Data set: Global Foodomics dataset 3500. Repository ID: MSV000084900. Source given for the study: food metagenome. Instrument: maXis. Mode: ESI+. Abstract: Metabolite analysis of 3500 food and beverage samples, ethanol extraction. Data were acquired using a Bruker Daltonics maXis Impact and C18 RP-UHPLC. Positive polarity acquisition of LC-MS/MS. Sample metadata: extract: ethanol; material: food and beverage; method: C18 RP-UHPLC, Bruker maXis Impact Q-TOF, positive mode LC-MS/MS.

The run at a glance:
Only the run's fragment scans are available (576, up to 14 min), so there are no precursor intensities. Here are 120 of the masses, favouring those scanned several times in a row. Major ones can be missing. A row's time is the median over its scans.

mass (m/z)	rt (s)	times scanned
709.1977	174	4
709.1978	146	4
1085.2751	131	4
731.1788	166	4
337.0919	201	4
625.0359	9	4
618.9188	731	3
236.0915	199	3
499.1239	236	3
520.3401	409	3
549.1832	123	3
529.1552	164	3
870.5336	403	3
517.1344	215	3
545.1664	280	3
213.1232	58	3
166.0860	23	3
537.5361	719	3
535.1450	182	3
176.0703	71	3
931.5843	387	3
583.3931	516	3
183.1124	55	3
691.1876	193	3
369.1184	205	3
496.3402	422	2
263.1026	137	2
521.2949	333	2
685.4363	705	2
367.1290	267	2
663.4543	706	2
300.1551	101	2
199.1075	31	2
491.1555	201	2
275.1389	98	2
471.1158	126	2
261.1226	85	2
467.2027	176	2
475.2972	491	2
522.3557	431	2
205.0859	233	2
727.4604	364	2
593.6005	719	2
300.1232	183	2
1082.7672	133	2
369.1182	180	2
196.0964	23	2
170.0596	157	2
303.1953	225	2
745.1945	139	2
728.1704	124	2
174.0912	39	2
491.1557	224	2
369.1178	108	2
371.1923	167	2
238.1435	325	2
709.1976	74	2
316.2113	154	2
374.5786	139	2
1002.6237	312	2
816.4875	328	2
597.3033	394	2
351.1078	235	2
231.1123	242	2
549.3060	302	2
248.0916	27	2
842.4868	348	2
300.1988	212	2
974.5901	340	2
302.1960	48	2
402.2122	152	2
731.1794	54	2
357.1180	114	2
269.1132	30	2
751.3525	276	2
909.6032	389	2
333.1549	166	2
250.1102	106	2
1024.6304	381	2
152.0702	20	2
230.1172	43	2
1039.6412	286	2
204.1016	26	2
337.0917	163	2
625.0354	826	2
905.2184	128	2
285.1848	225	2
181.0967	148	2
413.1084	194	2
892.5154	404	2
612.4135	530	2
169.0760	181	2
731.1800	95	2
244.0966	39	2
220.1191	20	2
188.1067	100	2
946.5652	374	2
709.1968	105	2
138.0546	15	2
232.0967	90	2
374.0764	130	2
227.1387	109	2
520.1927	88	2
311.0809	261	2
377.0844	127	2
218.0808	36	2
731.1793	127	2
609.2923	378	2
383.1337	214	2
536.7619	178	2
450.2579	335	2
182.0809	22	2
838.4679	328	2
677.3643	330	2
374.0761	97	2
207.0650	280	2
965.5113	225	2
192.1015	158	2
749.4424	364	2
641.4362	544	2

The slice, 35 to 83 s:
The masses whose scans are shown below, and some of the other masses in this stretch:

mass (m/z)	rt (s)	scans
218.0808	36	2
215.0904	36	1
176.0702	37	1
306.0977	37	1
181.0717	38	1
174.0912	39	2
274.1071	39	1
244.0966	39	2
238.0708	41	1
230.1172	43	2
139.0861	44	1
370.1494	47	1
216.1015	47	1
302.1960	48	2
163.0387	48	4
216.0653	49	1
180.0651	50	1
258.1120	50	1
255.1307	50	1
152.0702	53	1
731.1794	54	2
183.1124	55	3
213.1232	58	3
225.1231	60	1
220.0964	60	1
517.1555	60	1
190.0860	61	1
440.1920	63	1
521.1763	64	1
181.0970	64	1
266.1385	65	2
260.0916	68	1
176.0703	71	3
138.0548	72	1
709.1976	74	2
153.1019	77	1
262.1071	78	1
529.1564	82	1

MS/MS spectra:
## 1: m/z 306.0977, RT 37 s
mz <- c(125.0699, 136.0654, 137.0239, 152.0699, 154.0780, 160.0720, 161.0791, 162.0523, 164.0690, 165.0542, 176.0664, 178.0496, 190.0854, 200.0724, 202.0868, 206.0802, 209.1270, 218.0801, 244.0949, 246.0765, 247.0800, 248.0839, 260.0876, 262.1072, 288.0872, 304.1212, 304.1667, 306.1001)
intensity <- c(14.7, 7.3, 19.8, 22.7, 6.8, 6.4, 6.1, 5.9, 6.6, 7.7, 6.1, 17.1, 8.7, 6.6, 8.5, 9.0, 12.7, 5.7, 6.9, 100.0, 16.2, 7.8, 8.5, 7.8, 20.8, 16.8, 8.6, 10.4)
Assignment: Composition C15H16NO6+; not identified further.
Peaks: 137.0239 C7H5O3+; 152.0699 C8H10NO2+; 165.0542 C9H9O3+; 178.0496 C9H8NO3+; 190.0854 C11H12NO2+; 202.0868 C12H12NO2+; 206.0802 C11H12NO3+; 218.0801 C12H12NO3+ loss of C3H4O3; 246.0765 C13H12NO4+ loss of C2H4O2; 262.1072 C14H16NO4+ loss of CO2; 288.0872 C15H14NO5+ loss of H2O; 306.1001 C15H16NO6+ (precursor)

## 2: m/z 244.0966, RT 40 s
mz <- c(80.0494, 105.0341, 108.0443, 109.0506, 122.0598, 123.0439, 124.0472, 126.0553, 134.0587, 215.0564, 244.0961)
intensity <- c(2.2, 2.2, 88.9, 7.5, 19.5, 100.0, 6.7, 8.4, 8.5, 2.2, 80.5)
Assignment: Likely formula C14H13NO3 ([M+H]+, ion C14H14NO3+).
Peaks: 108.0443 C6H6NO+; 122.0598 C7H8NO+; 123.0439 C7H7O2+; 126.0553 C6H8NO2+; 244.0961 C14H14NO3+ (precursor)

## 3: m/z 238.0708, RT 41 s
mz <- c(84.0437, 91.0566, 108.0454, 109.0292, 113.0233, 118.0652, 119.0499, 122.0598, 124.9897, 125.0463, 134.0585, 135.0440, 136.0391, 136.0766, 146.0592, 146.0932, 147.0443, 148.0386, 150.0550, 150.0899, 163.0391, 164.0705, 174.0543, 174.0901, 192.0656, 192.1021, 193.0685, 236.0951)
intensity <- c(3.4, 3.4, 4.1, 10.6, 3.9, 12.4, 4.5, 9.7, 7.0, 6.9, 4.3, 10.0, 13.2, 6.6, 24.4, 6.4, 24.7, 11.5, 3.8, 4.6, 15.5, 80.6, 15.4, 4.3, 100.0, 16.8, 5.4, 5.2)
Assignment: Likely formula C11H11NO5 ([M+H]+, ion C11H12NO5+).
Peaks: 109.0292 C6H5O2+; 118.0652 C8H8N+; 119.0499 C8H7O+; 122.0598 C7H8NO+; 135.0440 C8H7O2+; 136.0391 C7H6NO2+; 146.0592 C9H8NO+ loss of C2H4O4; 147.0443 C9H7O2+ loss of C2H5NO3; 148.0386 C8H6NO2+ loss of C3H6O3; 163.0391 C9H7O3+ loss of C2H5NO2; 164.0705 C9H10NO2+ loss of C2H2O3; 174.0543 C10H8NO2+ loss of CH2O2 + H2O; 192.0656 C10H10NO3+ loss of CH2O2

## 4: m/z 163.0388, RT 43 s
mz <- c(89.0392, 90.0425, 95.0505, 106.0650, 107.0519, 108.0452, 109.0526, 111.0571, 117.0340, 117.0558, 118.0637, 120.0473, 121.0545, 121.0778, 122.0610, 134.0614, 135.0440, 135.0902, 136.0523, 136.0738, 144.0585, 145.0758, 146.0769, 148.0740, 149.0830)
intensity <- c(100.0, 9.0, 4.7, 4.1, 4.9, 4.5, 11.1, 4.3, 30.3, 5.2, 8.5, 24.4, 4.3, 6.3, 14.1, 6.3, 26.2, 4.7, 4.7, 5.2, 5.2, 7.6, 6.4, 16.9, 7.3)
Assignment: Composition C9H7O3+; not identified further.
Peaks: 89.0392 C7H5+ loss of C2H2O3; 117.0340 C8H5O+ loss of CH2O2; 135.0440 C8H7O2+ loss of CO
Possible structures (probability): 20% Caffeic acid, O=C(O)C=Cc1ccc(O)c(O)c1 as [M+H-H2O]+; 4% 4-oxatricyclo[5.2.1.02,6]deca-2(6),8-diene-3,5-dione, O=C1OC(=O)C2=C1C1C=CC2C1 as [M+H]+; 76% not listed

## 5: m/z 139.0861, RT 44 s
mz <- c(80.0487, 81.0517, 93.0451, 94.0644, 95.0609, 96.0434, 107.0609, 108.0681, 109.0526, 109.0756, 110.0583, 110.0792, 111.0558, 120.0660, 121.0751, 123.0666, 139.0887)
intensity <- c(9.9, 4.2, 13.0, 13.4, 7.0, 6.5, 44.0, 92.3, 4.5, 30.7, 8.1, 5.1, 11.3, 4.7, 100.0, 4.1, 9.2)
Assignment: Likely formula C7H10N2O ([M+H]+, ion C7H11N2O+).
Peaks: 80.0487 C5H6N+ loss of C2H5NO; 93.0451 C5H5N2+ loss of C2H6O; 94.0644 C6H8N+ loss of CH3NO; 95.0609 C5H7N2+ loss of C2H4O; 96.0434 C5H6NO+ loss of C2H5N; 107.0609 C6H7N2+ loss of CH4O; 108.0681 C6H8N2+•; 109.0756 C6H9N2+ loss of CH2O; 111.0558 C5H7N2O+ loss of C2H4; 121.0751 C7H9N2+ loss of H2O
Possible structures for C7H10N2O [M+H]+ (probability): 8% 2-(3-methylpyrazin-2-yl)ethanol, Cc1nccnc1CCO; 4% 4-(1H-imidazol-5-yl)but-3-en-1-ol, OCCC=Cc1cnc[nH]1; 4% 2-pyrazin-2-ylpropan-1-ol, CC(CO)c1cnccn1; 84% not listed

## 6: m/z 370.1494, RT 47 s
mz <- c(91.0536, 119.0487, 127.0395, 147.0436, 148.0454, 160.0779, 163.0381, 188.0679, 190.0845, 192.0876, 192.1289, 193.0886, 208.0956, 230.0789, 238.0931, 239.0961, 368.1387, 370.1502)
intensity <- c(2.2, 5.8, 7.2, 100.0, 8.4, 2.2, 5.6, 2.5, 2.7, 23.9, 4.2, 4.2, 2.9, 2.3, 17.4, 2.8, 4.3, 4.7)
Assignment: Composition C17H24NO8+; not identified further.
Peaks: 119.0487 C8H7O+; 127.0395 C6H7O3+; 147.0436 C9H7O2+; 163.0381 C9H7O3+; 370.1502 C17H24NO8+ (precursor)

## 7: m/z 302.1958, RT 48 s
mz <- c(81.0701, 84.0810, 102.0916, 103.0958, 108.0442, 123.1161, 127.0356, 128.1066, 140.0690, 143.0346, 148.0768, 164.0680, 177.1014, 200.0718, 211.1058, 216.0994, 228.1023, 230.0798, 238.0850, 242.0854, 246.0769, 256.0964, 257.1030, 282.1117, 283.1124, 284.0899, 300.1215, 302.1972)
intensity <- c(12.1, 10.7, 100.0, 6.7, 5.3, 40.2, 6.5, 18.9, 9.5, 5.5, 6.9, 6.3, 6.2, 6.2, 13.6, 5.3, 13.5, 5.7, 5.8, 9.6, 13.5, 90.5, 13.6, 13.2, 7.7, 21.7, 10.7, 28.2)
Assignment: Best ion formula, uncertain: C15H28NO5+.

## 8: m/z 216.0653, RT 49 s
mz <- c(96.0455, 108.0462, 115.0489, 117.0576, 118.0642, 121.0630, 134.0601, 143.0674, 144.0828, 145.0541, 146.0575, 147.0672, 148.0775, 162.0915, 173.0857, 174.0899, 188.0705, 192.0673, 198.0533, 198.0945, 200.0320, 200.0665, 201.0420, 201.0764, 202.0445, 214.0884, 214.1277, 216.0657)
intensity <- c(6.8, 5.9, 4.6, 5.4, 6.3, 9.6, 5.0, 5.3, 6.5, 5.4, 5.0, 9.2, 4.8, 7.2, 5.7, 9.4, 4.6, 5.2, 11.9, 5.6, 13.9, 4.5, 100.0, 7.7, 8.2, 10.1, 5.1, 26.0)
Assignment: Likely formula C12H9NO3 ([M+H]+, ion C12H10NO3+).
Peaks: 118.0642 C8H8N+ loss of C4H2O3; 134.0601 C8H8NO+ loss of C4H2O2; 188.0705 C11H10NO2+ loss of CO; 201.0420 C11H7NO3+•; 216.0657 C12H10NO3+ (precursor)
Possible structures for C12H9NO3 [M+H]+ (probability): 14% Robustine, COc1c2ccoc2nc2c(O)cccc12; 6% Confusameline, COc1c2ccc(O)cc2nc2occc12; 80% not listed

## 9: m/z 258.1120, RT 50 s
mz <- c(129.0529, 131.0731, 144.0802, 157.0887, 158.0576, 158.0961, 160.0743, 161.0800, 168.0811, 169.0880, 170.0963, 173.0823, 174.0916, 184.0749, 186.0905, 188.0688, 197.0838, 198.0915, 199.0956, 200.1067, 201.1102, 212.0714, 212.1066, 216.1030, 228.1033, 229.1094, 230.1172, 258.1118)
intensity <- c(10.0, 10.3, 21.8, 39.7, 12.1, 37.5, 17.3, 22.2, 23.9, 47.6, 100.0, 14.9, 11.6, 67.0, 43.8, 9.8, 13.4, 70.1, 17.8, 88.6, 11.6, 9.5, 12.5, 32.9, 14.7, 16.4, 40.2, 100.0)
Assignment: Formula C15H15NO3 ([M+H]+), rings plus double bonds: 9. No structure assigned.
Peaks: 131.0731 C9H9N+•; 144.0802 C10H10N+; 157.0887 C11H11N+•; 158.0961 C11H12N+; 168.0811 C12H10N+ loss of C3H6O3; 169.0880 C12H11N+•; 170.0963 C12H12N+ loss of C3H4O3; 173.0823 C11H11NO+•; 174.0916 C11H12NO+ loss of C4H4O2; 184.0749 C12H10NO+ loss of C3H6O2; 186.0905 C12H12NO+ loss of C3H4O2; 197.0838 C13H11NO+•; 198.0915 C13H12NO+ loss of C2H4O2; 200.1067 C13H14NO+ loss of C2H2O2; 212.1066 C14H14NO+ loss of CH2O2; 229.1094 C14H15NO2+•; 230.1172 C14H16NO2+ loss of CO; 258.1118 C15H16NO3+ (precursor)

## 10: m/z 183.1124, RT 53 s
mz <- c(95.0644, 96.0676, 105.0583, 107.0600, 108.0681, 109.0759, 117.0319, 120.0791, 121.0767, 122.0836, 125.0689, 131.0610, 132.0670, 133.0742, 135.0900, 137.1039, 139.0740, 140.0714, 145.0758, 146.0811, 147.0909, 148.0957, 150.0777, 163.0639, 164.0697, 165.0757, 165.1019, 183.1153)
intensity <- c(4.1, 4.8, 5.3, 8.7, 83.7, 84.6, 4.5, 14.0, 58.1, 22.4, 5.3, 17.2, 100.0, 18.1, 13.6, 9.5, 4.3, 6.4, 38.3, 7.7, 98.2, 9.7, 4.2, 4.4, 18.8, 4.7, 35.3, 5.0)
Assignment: Likely formula C9H14N2O2 ([M+H]+, ion C9H15N2O2+). This scan alone may not settle the call.
Peaks: 107.0600 C6H7N2+ loss of C3H8O2; 108.0681 C6H8N2+•; 109.0759 C6H9N2+ loss of C3H6O2; 121.0767 C7H9N2+ loss of C2H6O2; 122.0836 C7H10N2+•; 131.0610 C8H7N2+; 132.0670 C8H8N2+•; 147.0909 C9H11N2+ loss of 2 H2O; 165.1019 C9H13N2O+ loss of H2O
Possible structures for C9H14N2O2 [M+H]+ (probability): 5% Cc1cnc(C)c(CC(O)CO)n1 (in silico); 4% Cc1cnc(CC(O)CO)c(C)n1 (in silico); 3% 3-(5,6-dimethylpyrazin-2-yl)propane-1,2-diol, Cc1ncc(CC(O)CO)nc1C (in silico); 88% not listed

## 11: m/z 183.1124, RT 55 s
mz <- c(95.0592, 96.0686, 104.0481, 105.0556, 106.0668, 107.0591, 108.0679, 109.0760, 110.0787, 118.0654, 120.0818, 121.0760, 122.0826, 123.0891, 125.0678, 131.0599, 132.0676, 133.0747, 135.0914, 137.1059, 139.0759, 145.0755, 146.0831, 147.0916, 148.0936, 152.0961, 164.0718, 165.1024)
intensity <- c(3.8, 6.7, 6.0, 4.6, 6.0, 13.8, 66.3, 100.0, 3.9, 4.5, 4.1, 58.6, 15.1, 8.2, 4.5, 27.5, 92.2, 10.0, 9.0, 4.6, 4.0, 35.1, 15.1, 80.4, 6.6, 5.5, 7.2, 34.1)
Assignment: Likely formula C9H14N2O2 ([M+H]+, ion C9H15N2O2+). Likely class: Diazines.
Peaks: 108.0679 C6H8N2+•; 109.0760 C6H9N2+ loss of C3H6O2; 118.0654 C8H8N+; 121.0760 C7H9N2+ loss of C2H6O2; 131.0599 C8H7N2+; 132.0676 C8H8N2+•; 135.0914 C8H11N2+ loss of CH4O2; 146.0831 C9H10N2+•; 147.0916 C9H11N2+ loss of 2 H2O; 165.1024 C9H13N2O+ loss of H2O

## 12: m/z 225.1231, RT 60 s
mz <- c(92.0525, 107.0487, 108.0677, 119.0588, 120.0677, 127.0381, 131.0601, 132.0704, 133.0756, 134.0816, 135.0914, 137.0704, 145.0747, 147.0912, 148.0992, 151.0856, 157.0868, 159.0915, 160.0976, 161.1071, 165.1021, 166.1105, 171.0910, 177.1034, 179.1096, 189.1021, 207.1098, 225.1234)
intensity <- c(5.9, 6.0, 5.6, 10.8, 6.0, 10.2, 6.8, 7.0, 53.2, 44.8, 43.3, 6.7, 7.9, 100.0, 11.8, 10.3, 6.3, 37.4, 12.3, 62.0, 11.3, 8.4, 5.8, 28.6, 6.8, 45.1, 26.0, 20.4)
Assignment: Likely formula C11H16N2O3 ([M+H]+, ion C11H17N2O3+).
Peaks: 107.0487 C7H7O+; 127.0381 C6H7O3+ loss of C5H10N2; 131.0601 C8H7N2+; 133.0756 C8H9N2+ loss of C3H8O3; 134.0816 C5H12NO3+ loss of C6H5N; 135.0914 C8H11N2+ loss of C3H6O3; 137.0704 C7H9N2O+ loss of C4H8O2; 147.0912 C9H11N2+ loss of C2H6O3; 148.0992 C9H12N2+•; 151.0856 C8H11N2O+ loss of C3H6O2; 159.0915 C10H11N2+; 161.1071 C10H13N2+ loss of CH2O2 + H2O; 165.1021 C9H13N2O+ loss of C2H4O2; 171.0910 C11H11N2+ loss of 3 H2O; 189.1021 C11H13N2O+ loss of 2 H2O; 225.1234 C11H17N2O3+ (precursor)

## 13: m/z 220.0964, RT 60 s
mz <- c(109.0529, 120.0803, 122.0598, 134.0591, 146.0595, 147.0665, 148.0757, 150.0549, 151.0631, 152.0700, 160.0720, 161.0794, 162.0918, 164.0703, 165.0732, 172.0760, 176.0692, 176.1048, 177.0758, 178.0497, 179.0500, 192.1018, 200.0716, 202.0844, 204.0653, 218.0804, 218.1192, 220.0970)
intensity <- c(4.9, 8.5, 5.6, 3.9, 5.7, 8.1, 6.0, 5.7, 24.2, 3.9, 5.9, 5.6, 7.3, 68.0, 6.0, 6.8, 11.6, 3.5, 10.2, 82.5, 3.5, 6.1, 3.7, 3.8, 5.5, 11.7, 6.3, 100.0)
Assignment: Composition C12H14NO3+; not identified further.
Peaks: 120.0803 C8H10N+; 122.0598 C7H8NO+ loss of C5H6O2; 134.0591 C8H8NO+ loss of C4H6O2; 146.0595 C9H8NO+ loss of C3H6O2; 148.0757 C9H10NO+ loss of C3H4O2; 150.0549 C8H8NO2+ loss of C4H6O; 151.0631 C8H9NO2+•; 152.0700 C8H10NO2+ loss of C4H4O; 162.0918 C10H12NO+ loss of C2H2O2; 164.0703 C9H10NO2+ loss of C3H4O; 172.0760 C11H10NO+ loss of CH4O2; 178.0497 C9H8NO3+ loss of C3H6; 192.1018 C11H14NO2+ loss of CO; 204.0653 C11H10NO3+ loss of CH4; 220.0970 C12H14NO3+ (precursor)

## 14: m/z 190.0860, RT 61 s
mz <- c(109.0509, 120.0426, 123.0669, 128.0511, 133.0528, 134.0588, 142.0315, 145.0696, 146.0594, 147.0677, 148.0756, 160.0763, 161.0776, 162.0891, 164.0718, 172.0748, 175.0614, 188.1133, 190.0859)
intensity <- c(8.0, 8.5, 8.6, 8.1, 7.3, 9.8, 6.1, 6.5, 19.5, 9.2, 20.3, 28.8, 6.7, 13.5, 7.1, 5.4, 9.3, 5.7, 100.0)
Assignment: Likely formula C11H11NO2 ([M+H]+, ion C11H12NO2+).
Peaks: 123.0669 C7H9NO+•; 133.0528 C8H7NO+•; 146.0594 C9H8NO+ loss of C2H4O; 147.0677 C9H9NO+•; 148.0756 C9H10NO+ loss of C2H2O; 160.0763 C10H10NO+ loss of CH2O; 172.0748 C11H10NO+ loss of H2O; 190.0859 C11H12NO2+ (precursor)

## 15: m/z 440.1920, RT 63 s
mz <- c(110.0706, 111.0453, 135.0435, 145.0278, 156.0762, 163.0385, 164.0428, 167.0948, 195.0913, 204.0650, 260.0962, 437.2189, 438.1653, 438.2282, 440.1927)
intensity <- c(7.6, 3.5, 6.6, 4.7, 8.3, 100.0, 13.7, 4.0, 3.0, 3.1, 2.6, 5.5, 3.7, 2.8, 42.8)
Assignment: Small ions: 156.0762 C6H10N3O2+, 110.0706 C5H8N3+.

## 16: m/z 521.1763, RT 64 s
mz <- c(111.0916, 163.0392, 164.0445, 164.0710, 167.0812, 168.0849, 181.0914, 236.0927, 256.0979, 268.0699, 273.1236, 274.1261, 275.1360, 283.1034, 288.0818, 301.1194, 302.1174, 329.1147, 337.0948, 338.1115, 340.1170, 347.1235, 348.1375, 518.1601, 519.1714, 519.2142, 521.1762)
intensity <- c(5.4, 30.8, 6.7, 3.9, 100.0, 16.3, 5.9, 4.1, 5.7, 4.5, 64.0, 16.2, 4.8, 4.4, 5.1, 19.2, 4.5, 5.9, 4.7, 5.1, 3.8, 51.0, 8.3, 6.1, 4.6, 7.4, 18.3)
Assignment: Small ions: 167.0812 C8H11N2O2+, 111.0916 C6H11N2+.

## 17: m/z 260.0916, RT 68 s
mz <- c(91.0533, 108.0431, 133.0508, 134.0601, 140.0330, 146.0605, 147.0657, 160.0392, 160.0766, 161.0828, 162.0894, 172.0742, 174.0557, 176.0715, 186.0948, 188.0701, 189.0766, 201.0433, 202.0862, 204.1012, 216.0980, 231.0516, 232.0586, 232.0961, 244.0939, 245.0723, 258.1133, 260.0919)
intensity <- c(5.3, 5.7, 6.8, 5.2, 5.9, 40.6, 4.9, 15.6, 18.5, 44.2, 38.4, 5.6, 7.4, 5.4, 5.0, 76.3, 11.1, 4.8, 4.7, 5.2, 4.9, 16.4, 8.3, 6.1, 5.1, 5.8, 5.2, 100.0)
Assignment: Likely formula C14H13NO4 ([M+H]+, ion C14H14NO4+).
Peaks: 91.0533 C7H7+; 134.0601 C8H8NO+; 146.0605 C9H8NO+; 160.0392 C9H6NO2+; 161.0828 C10H11NO+•; 188.0701 C11H10NO2+ loss of C3H4O2; 202.0862 C12H12NO2+ loss of C2H2O2; 204.1012 C12H14NO2+ loss of C2O2; 231.0516 C12H9NO4+•; 232.0961 C13H14NO3+ loss of CO; 260.0919 C14H14NO4+ (precursor)

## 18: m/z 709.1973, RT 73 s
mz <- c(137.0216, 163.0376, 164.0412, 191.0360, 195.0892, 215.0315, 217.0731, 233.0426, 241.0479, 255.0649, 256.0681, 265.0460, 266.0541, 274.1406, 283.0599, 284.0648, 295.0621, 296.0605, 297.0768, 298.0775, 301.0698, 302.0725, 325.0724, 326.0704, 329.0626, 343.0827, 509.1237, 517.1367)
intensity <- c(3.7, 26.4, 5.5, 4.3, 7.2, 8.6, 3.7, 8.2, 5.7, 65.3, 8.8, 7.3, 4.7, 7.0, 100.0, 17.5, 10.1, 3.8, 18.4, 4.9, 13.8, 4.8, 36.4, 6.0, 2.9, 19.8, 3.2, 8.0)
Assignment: Best ion formula, uncertain: C32H37O18+. This scan alone may not settle the call.
Peaks: 255.0649 C15H11O4+; 283.0599 C16H11O5+; 301.0698 C16H13O6+; 517.1367 C18H29O17+

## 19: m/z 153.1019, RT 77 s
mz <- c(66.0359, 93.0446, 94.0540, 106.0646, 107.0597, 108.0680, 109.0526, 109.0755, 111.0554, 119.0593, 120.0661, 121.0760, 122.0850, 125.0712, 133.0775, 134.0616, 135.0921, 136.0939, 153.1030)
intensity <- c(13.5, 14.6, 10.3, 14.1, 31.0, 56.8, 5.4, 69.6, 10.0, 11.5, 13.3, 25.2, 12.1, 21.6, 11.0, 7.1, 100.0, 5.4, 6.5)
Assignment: Best ion formula, uncertain: C8H13N2O+. The call may need more than this one scan.
Peaks: 93.0446 C5H5N2+ loss of C3H8O; 106.0646 C7H8N+ loss of CH5NO; 107.0597 C6H7N2+ loss of C2H6O; 108.0680 C6H8N2+•; 109.0755 C6H9N2+ loss of C2H4O; 111.0554 C5H7N2O+ loss of C3H6; 119.0593 C7H7N2+; 121.0760 C7H9N2+ loss of CH4O; 125.0712 C6H9N2O+ loss of C2H4; 135.0921 C8H11N2+ loss of H2O; 153.1030 C8H13N2O+ (precursor)

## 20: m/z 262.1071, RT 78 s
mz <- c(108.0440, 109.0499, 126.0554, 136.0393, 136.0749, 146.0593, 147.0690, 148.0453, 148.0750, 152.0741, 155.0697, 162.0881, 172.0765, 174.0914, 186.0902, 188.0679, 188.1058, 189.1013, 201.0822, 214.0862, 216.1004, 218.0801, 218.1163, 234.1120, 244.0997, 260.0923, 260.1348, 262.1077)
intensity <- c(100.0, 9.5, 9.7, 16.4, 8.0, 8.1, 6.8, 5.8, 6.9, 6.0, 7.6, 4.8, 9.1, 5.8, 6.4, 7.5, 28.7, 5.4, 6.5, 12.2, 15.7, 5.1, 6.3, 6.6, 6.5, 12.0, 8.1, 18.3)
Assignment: Likely formula C14H15NO4 ([M+H]+, ion C14H16NO4+).
Peaks: 108.0440 C6H6NO+; 126.0554 C6H8NO2+; 136.0393 C7H6NO2+; 136.0749 C8H10NO+; 146.0593 C9H8NO+; 148.0750 C9H10NO+; 155.0697 C8H11O3+; 174.0914 C11H12NO+ loss of C3H4O3; 186.0902 C12H12NO+ loss of C2H4O3; 188.1058 C12H14NO+ loss of C2H2O3; 214.0862 C13H12NO2+ loss of CH4O2; 218.0801 C12H12NO3+ loss of C2H4O; 218.1163 C13H16NO2+ loss of CO2; 234.1120 C13H16NO3+ loss of CO; 262.1077 C14H16NO4+ (precursor)

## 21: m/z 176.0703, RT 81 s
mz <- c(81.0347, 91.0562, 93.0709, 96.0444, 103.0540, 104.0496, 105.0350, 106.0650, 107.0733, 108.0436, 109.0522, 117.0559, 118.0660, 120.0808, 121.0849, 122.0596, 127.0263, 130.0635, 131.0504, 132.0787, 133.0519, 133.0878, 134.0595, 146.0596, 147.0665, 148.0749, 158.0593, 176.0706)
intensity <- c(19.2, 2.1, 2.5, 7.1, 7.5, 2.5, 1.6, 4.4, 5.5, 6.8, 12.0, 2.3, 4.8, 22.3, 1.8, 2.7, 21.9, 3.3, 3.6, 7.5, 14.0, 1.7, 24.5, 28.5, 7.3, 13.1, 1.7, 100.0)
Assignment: Composition C10H10NO2+; not identified further.
Peaks: 96.0444 C5H6NO+ loss of C5H4O; 103.0540 C8H7+ loss of C2H3NO2; 104.0496 C7H6N+ loss of C3H4O2; 106.0650 C7H8N+ loss of C3H2O2; 107.0733 C7H9N+•; 108.0436 C6H6NO+ loss of C4H4O; 109.0522 C6H7NO+•; 120.0808 C8H10N+ loss of C2O2; 122.0596 C7H8NO+ loss of C3H2O; 133.0519 C8H7NO+•; 134.0595 C8H8NO+ loss of C2H2O; 146.0596 C9H8NO+ loss of CH2O; 148.0749 C9H10NO+ loss of CO; 158.0593 C10H8NO+ loss of H2O; 176.0706 C10H10NO2+ (precursor)

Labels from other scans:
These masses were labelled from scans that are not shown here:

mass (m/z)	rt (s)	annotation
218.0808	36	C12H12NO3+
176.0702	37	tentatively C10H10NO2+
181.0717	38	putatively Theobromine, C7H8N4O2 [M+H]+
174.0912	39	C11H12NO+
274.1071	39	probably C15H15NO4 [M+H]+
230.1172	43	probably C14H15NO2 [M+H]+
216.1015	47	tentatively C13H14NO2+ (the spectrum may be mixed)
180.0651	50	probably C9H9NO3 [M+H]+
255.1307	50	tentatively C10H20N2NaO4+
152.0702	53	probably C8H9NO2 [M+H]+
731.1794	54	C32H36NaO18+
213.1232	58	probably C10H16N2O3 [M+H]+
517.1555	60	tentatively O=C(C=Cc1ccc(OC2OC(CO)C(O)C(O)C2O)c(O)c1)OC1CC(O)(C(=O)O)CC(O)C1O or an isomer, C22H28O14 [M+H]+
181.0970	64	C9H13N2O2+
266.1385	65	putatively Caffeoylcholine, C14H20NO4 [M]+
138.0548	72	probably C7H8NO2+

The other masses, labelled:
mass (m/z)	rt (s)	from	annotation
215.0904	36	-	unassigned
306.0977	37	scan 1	C15H16NO6+
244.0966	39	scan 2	probably C14H13NO3 [M+H]+
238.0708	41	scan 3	probably C11H11NO5 [M+H]+
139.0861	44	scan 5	probably C7H10N2O [M+H]+
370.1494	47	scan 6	C17H24NO8+
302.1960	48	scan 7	tentatively C15H28NO5+
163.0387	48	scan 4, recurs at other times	C9H7O3+ (perhaps background, or a peak's tail)
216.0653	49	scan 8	probably C12H9NO3 [M+H]+
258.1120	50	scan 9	probably C15H15NO3 [M+H]+
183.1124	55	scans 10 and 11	probably C9H14N2O2 [M+H]+
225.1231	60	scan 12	probably C11H16N2O3 [M+H]+
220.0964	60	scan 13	C12H14NO3+
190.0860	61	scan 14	probably C11H11NO2 [M+H]+
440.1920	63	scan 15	unassigned
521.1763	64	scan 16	unassigned
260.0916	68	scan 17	probably C14H13NO4 [M+H]+
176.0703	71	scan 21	C10H10NO2+
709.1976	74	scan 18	tentatively C32H37O18+
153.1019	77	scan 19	tentatively C8H13N2O+
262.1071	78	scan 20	probably C14H15NO4 [M+H]+
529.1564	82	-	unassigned